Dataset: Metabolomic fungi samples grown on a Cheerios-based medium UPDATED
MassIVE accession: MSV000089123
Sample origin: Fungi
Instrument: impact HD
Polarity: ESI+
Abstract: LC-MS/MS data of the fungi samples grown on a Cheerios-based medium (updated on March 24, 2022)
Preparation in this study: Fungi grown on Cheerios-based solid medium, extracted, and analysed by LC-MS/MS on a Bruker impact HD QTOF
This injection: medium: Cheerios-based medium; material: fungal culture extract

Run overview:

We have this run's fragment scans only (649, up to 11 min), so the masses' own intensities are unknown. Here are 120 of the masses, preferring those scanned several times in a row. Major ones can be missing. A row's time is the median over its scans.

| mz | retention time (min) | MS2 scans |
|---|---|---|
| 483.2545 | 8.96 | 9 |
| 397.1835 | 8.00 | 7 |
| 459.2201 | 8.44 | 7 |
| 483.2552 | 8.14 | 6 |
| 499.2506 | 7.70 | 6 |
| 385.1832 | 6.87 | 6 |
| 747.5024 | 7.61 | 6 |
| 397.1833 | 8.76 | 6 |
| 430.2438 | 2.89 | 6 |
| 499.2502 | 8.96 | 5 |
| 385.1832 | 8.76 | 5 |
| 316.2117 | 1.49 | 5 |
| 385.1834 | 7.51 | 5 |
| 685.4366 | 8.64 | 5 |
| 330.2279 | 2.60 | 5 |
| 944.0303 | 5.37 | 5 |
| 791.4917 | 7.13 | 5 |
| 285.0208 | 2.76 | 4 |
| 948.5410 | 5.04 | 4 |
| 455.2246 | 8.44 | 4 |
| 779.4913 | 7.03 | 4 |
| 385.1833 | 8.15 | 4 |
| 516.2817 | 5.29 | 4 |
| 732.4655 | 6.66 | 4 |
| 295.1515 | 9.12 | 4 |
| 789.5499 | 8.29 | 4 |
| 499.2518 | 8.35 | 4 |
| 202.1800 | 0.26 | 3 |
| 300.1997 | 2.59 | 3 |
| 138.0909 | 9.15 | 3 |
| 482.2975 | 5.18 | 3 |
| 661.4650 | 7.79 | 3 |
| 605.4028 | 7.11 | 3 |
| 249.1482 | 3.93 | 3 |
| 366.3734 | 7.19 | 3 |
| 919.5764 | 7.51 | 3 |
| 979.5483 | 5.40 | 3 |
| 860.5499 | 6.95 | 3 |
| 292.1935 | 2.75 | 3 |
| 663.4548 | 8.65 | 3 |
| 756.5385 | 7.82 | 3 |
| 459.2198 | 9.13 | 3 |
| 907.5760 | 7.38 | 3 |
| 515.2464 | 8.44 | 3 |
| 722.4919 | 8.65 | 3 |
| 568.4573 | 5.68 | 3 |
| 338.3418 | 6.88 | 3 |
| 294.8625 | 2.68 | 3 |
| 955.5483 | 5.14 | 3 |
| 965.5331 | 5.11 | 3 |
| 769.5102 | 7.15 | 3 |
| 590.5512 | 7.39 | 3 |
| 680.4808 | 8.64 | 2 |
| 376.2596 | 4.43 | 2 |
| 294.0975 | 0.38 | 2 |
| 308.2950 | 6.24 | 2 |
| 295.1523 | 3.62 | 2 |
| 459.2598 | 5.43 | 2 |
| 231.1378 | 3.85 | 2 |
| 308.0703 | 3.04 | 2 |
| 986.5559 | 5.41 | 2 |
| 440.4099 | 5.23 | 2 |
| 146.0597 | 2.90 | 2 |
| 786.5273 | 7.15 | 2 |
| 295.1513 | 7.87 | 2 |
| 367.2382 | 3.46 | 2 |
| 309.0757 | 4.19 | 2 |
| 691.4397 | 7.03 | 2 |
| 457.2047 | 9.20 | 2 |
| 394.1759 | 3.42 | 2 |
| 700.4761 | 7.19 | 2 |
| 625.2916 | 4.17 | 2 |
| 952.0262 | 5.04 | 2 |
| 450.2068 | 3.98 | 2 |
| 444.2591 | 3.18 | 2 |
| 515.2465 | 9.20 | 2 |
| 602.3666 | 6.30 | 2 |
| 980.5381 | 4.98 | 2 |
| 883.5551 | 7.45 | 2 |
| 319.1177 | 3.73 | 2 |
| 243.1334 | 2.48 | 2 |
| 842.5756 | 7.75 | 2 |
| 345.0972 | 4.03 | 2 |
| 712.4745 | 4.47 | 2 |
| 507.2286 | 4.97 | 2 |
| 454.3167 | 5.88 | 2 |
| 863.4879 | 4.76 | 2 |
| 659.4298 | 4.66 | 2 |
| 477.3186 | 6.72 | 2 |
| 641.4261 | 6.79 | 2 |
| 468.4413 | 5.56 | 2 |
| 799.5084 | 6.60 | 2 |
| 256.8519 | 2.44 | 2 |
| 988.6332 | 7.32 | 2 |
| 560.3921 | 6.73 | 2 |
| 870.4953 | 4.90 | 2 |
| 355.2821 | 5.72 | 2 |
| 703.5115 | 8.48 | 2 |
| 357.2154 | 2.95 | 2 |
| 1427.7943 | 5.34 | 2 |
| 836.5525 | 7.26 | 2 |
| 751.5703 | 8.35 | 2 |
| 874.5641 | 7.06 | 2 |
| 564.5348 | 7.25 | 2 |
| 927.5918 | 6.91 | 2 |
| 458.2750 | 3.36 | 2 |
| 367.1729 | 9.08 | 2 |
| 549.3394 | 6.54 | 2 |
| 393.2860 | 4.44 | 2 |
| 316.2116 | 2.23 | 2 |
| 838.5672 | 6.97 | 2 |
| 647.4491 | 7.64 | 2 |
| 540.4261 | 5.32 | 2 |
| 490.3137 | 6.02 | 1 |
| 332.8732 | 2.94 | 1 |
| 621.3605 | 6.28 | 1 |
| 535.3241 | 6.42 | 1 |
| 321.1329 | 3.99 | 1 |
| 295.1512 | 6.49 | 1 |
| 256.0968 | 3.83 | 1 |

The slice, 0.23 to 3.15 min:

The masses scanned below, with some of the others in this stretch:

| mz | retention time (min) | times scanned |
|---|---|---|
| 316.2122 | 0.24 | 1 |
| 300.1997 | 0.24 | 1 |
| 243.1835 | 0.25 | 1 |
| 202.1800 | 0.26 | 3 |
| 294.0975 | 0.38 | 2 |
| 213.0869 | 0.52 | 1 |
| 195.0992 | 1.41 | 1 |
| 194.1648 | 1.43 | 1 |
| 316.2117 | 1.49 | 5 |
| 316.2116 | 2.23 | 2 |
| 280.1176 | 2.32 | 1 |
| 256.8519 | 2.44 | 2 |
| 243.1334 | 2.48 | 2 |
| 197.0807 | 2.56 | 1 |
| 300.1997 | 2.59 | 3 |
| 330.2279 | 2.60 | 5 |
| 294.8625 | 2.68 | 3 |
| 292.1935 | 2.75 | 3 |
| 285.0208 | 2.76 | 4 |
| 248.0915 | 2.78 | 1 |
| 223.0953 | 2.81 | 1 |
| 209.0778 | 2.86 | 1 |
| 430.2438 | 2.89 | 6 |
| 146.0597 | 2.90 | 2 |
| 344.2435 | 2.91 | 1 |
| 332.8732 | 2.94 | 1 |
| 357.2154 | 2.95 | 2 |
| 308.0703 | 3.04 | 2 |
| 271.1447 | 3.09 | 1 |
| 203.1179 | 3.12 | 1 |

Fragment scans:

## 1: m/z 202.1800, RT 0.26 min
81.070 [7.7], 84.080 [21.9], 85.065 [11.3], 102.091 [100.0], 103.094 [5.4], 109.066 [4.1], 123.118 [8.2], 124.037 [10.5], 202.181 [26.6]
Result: Level 2: 4-Hydroxy-1-(2-hydroxyethyl)-2,2,6,6-tetramethylpiperidine | C11H23NO2 | [M+H]+ | CC1(C)CC(O)CC(C)(C)N1CCO.
Peak assignments: 202.181 = precursor | 102.091 = C5H12NO+ | 85.065 = C5H9O+ | 84.080 = C5H10N+ tetrahydropyridinium (piperidine type) | 81.070 = C6H9+

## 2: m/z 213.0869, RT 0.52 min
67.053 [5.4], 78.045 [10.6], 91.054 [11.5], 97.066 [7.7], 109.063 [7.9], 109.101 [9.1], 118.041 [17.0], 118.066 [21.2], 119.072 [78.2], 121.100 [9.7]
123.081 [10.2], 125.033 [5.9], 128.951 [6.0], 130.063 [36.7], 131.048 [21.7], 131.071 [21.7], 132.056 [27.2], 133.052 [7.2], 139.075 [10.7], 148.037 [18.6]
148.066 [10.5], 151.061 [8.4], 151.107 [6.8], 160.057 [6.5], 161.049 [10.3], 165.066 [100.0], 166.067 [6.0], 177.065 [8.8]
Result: Ion formula C9H13N2O4+; adduct and structure open. This ion alone may not settle the call.
Peak assignments: 177.065 = C9H9N2O2+ loss of 2 H2O | 165.066 = C8H9N2O2+ loss of CH4O2 | 139.075 = C8H11O2+ loss of CH2N2O2 | 119.072 = C8H9N+• | 118.066 = C8H8N+ loss of CH5NO4 | 118.041 = C8H6O+• | 109.101 = C8H13+ | 91.054 = C7H7+ | 78.045 = C6H6+• | 67.053 = C5H7+

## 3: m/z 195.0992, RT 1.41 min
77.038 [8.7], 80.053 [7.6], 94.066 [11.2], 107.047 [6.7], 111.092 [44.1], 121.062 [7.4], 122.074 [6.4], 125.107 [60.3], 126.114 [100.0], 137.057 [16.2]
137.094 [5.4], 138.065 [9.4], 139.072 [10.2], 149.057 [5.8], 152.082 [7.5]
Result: Small ions: 152.082 C7H10N3O+, 125.107 C7H13N2+.

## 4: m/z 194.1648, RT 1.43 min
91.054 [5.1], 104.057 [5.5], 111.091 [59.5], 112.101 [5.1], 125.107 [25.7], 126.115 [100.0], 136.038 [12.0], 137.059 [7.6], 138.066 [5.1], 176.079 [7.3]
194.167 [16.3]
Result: Ion formula C11H20N3+; adduct and structure open.
Peak assignments: 125.107 = C7H13N2+ loss of C4H7N | 111.091 = C6H11N2+ loss of C5H9N | 91.054 = C7H7+

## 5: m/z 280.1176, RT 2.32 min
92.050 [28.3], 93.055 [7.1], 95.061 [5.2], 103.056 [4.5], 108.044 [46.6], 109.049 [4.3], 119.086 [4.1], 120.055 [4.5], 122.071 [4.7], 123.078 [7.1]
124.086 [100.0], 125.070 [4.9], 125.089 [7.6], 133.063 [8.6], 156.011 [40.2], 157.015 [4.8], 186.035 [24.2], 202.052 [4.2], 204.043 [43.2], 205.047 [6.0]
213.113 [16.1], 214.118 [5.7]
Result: Small ions: 124.086 C6H10N3+, 108.044 C6H6NO+, 95.061 C5H7N2+.

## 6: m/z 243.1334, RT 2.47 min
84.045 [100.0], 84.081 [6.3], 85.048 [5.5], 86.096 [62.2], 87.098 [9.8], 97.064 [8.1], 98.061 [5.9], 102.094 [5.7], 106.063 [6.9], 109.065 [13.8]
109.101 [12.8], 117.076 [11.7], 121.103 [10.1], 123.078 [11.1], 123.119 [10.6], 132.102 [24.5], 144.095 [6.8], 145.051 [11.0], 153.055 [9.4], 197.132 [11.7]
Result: Ion formula C11H19N2O4+; adduct and structure open. Likely class: Carboxylic acids and derivatives.
Chance of each structure for C11H18N2O4 [M+H]+: Pyroglutamylleucine, CC(C)CC(NC(=O)C1CCC(=O)N1)C(=O)O 22% | PyroglutamylIsoleucine, CCC(C)C(NC(=O)C1CCC(=O)N1)C(=O)O 7% | none of these 71%
Peak assignments: 153.055 = C8H9O3+ loss of C3H10N2O | 145.051 = C9H7NO+• | 132.102 = C6H14NO2+ | 109.101 = C8H13+ | 109.065 = C7H9O+ | 98.061 = C5H8NO+ | 97.064 = C6H9O+ | 86.096 = C5H12N+ | 84.081 = C5H10N+ | 84.045 = C4H6NO+

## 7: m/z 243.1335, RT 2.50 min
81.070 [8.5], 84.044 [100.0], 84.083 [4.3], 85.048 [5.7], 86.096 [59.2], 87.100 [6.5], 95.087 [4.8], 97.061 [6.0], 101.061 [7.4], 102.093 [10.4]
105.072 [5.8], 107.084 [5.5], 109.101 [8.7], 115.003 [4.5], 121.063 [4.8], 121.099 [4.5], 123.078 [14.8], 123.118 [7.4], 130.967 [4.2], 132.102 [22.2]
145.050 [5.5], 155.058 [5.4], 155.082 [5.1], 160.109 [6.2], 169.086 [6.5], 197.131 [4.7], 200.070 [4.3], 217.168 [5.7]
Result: Best ion formula, uncertain: C11H19N2O4+. This scan alone may not settle the call.
Peak assignments: 169.086 = C9H13O3+ loss of C2H6N2O | 155.082 = C7H11N2O2+ loss of C4H8O2 | 145.050 = C6H9O4+ loss of C5H10N2 | 132.102 = C6H14NO2+ | 115.003 = C4H3O4+ | 109.101 = C8H13+ | 86.096 = C5H12N+ | 84.044 = C4H6NO+ | 81.070 = C6H9+

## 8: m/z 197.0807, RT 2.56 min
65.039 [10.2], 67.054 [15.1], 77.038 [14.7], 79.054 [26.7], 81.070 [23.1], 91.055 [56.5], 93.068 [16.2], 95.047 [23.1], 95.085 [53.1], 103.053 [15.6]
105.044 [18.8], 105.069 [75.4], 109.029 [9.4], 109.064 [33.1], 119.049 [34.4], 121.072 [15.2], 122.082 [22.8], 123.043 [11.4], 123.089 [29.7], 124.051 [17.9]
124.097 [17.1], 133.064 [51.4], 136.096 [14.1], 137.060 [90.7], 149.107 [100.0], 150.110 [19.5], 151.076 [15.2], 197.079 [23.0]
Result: Best ion formula, uncertain: C10H13O4+.
Peak assignments: 197.079 = precursor | 151.076 = C9H11O2+ loss of CH2O2 | 137.060 = C8H9O2+ loss of C2H4O2 | 133.064 = C9H9O+ loss of CH2O2 + H2O | 124.051 = C7H8O2+• | 119.049 = C8H7O+ loss of C2H6O3 | 109.064 = C7H9O+ loss of C3H4O3 | 109.029 = C6H5O2+ loss of C4H8O2 | 103.053 = C8H7+ loss of C2H6O4 | 95.085 = C7H11+ | 91.055 = C7H7+ | 81.070 = C6H9+ | 79.054 = C6H7+ | 77.038 = C6H5+ | 67.054 = C5H7+ | 65.039 = C5H5+

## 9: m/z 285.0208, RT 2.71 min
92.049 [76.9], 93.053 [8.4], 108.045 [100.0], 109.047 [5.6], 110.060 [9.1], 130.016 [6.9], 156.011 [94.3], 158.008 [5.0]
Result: Sulfachloropyridazine, C10H9ClN4O2S, [M+H]+, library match (level 2). SMILES Nc1ccc(S(=O)(=O)Nc2ccc(Cl)nn2)cc1.
Peak assignments: 156.011 = C6H6NO2S+ (*S(=O)(=O)c1ccc(N)cc1) | 130.016 = C4H5ClN3+ (*Nc1ccc(Cl)nn1) | 110.060 = C6H8NO+ | 108.045 = C6H6NO+ | 92.049 = C6H6N+ (*c1ccc(N)cc1)

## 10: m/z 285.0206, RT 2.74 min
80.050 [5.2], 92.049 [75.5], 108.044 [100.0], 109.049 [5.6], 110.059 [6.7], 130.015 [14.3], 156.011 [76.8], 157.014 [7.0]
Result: Level 2: Sulfachloropyridazine | C10H9ClN4O2S | [M+H]+ | Nc1ccc(S(=O)(=O)Nc2ccc(Cl)nn2)cc1.
Peak assignments: 156.011 = C6H6NO2S+ (*S(=O)(=O)c1ccc(N)cc1) | 108.044 = C6H6NO+ | 92.049 = C6H6N+ (*c1ccc(N)cc1) | 80.050 = C5H6N+

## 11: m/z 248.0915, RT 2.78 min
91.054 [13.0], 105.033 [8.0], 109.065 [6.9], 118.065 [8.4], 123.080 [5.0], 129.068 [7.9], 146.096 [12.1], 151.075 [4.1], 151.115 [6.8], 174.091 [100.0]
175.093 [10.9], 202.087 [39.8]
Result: Ion formula C13H14NO4+; adduct and structure open.
Peak assignments: 202.087 = C12H12NO2+ loss of CH2O2 | 174.091 = C11H12NO+ loss of C2H2O3 | 151.075 = C9H11O2+ loss of C4H3NO2 | 146.096 = C10H12N+ | 118.065 = C8H8N+ | 109.065 = C7H9O+ | 105.033 = C7H5O+ | 91.054 = C7H7+

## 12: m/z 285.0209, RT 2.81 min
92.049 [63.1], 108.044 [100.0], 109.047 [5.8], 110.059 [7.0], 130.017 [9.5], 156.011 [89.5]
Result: [M+H]+, C10H9ClN4O2S, S(=O)(=O)(Nc1ccc(Cl)nn1)c1ccc(N)cc1, Sulfachloropyridazine [level 2].
Peak assignments: 156.011 = C6H6NO2S+ (*S(=O)(=O)c1ccc(N)cc1) | 130.017 = C4H5ClN3+ (*Nc1ccc(Cl)nn1) | 110.059 = C6H8NO+ | 108.044 = C6H6NO+ | 92.049 = C6H6N+ (*c1ccc(N)cc1)

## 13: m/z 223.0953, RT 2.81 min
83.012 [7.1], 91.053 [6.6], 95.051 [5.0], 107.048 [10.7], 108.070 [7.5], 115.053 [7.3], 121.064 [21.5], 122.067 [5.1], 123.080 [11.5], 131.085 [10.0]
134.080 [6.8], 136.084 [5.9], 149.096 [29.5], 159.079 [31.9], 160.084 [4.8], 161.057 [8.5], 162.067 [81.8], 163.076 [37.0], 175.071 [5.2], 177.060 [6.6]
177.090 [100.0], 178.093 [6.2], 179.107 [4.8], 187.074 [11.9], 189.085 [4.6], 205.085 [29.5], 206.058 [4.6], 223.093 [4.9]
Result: Ion formula C12H15O4+; adduct and structure open.
Peak assignments: 205.085 = C12H13O3+ loss of H2O | 177.090 = C11H13O2+ loss of CH2O2 | 163.076 = C10H11O2+ loss of C2H4O2 | 162.067 = C10H10O2+• | 159.079 = C11H11O+ loss of CH2O2 + H2O | 149.096 = C10H13O+ loss of C2H2O3 | 131.085 = C10H11+ loss of C2H4O4 | 121.064 = C8H9O+ | 115.053 = C9H7+ | 107.048 = C7H7O+ | 91.053 = C7H7+ | 83.012 = C4H3O2+

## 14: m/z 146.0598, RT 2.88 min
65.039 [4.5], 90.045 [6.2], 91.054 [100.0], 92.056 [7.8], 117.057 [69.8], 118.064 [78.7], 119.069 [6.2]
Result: Ion formula C9H8NO+; adduct and structure open.
Peak assignments: 118.064 = C8H8N+ loss of CO | 117.057 = C8H7N+• | 91.054 = C7H7+ loss of C2HNO | 65.039 = C5H5+ loss of C4H3NO

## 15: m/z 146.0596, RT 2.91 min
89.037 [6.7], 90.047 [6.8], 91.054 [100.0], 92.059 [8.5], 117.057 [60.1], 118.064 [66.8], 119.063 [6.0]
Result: Ion formula C9H8NO+; adduct and structure open.
Peak assignments: 118.064 = C8H8N+ loss of CO | 117.057 = C8H7N+• | 91.054 = C7H7+ loss of C2HNO

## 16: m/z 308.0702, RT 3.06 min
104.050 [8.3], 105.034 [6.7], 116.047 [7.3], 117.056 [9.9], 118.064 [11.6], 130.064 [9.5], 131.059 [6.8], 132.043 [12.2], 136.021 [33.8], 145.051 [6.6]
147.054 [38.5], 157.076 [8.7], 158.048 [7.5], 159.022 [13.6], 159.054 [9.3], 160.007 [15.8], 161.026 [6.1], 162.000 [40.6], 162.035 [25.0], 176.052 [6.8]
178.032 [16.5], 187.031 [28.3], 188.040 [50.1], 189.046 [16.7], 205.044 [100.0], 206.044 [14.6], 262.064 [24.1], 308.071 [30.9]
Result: Neutral losses: CH2O2 to 262.064. Small ions: 159.054 C9H7N2O+, 157.076 C10H9N2+.

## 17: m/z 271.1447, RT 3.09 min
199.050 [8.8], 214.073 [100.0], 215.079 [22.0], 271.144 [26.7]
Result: Neutral formula C16H18N2O2 ([M+H]+); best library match Quinolactacin A, SMILES CCC(C)C1NC(=O)c2c1n(C)c1ccccc1c2=O.
Peak assignments: 271.144 = precursor | 214.073 = C12H10N2O2+• | 199.050 = C11H7N2O2+ loss of C5H12

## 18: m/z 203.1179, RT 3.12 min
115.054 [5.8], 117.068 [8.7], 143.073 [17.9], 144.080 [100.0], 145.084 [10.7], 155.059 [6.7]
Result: C12H14N2O, seen as [M+H]+. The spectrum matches N-Acetyltryptamine, CC(=O)NCCc1c[nH]c2ccccc12 (MSI level 2).
Peak assignments: 155.059 = C10H7N2+ | 144.080 = C10H10N+ (*CCc1c[nH]c2ccccc12) | 143.073 = C10H9N+• | 115.054 = C9H7+ loss of C3H8N2O

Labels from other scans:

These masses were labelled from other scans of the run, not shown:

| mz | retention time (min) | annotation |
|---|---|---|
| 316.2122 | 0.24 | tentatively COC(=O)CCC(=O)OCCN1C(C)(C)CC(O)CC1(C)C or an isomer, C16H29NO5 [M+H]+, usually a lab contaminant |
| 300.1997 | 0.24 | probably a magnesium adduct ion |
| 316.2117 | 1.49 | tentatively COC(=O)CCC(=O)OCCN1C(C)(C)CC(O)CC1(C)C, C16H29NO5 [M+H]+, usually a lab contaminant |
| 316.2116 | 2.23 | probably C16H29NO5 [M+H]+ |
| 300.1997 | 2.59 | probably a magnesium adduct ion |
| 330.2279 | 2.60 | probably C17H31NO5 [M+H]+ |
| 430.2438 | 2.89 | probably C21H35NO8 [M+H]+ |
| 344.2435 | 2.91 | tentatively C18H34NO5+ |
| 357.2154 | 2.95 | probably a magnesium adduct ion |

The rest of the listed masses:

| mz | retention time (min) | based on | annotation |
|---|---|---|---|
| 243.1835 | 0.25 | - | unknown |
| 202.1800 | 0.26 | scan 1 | putatively 4-Hydroxy-1-(2-hydroxyethyl)-2,2,6,6-tetramethylpiperidine, C11H23NO2 [M+H]+, usually a lab contaminant |
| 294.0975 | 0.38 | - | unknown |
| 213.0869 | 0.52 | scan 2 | probably C9H13N2O4+ |
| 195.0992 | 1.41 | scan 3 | unknown |
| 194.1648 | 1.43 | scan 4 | C11H20N3+ |
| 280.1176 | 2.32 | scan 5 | unknown |
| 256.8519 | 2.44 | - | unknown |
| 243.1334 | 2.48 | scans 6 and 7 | C11H19N2O4+ |
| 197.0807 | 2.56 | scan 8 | tentatively C10H13O4+ |
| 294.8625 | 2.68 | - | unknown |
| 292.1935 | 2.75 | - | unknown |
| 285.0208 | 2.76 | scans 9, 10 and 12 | putatively Sulfachloropyridazine, C10H9ClN4O2S [M+H]+, often an added standard |
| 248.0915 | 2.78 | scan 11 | C13H14NO4+ |
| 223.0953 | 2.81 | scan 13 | C12H15O4+ |
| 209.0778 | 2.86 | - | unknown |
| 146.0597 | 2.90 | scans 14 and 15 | C9H8NO+ |
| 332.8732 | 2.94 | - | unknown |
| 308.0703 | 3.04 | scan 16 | unknown |
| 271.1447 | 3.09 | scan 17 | putatively Quinolactacin A, C16H18N2O2 [M+H]+ |
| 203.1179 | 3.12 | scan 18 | putatively N-Acetyltryptamine, C12H14N2O [M+H]+ |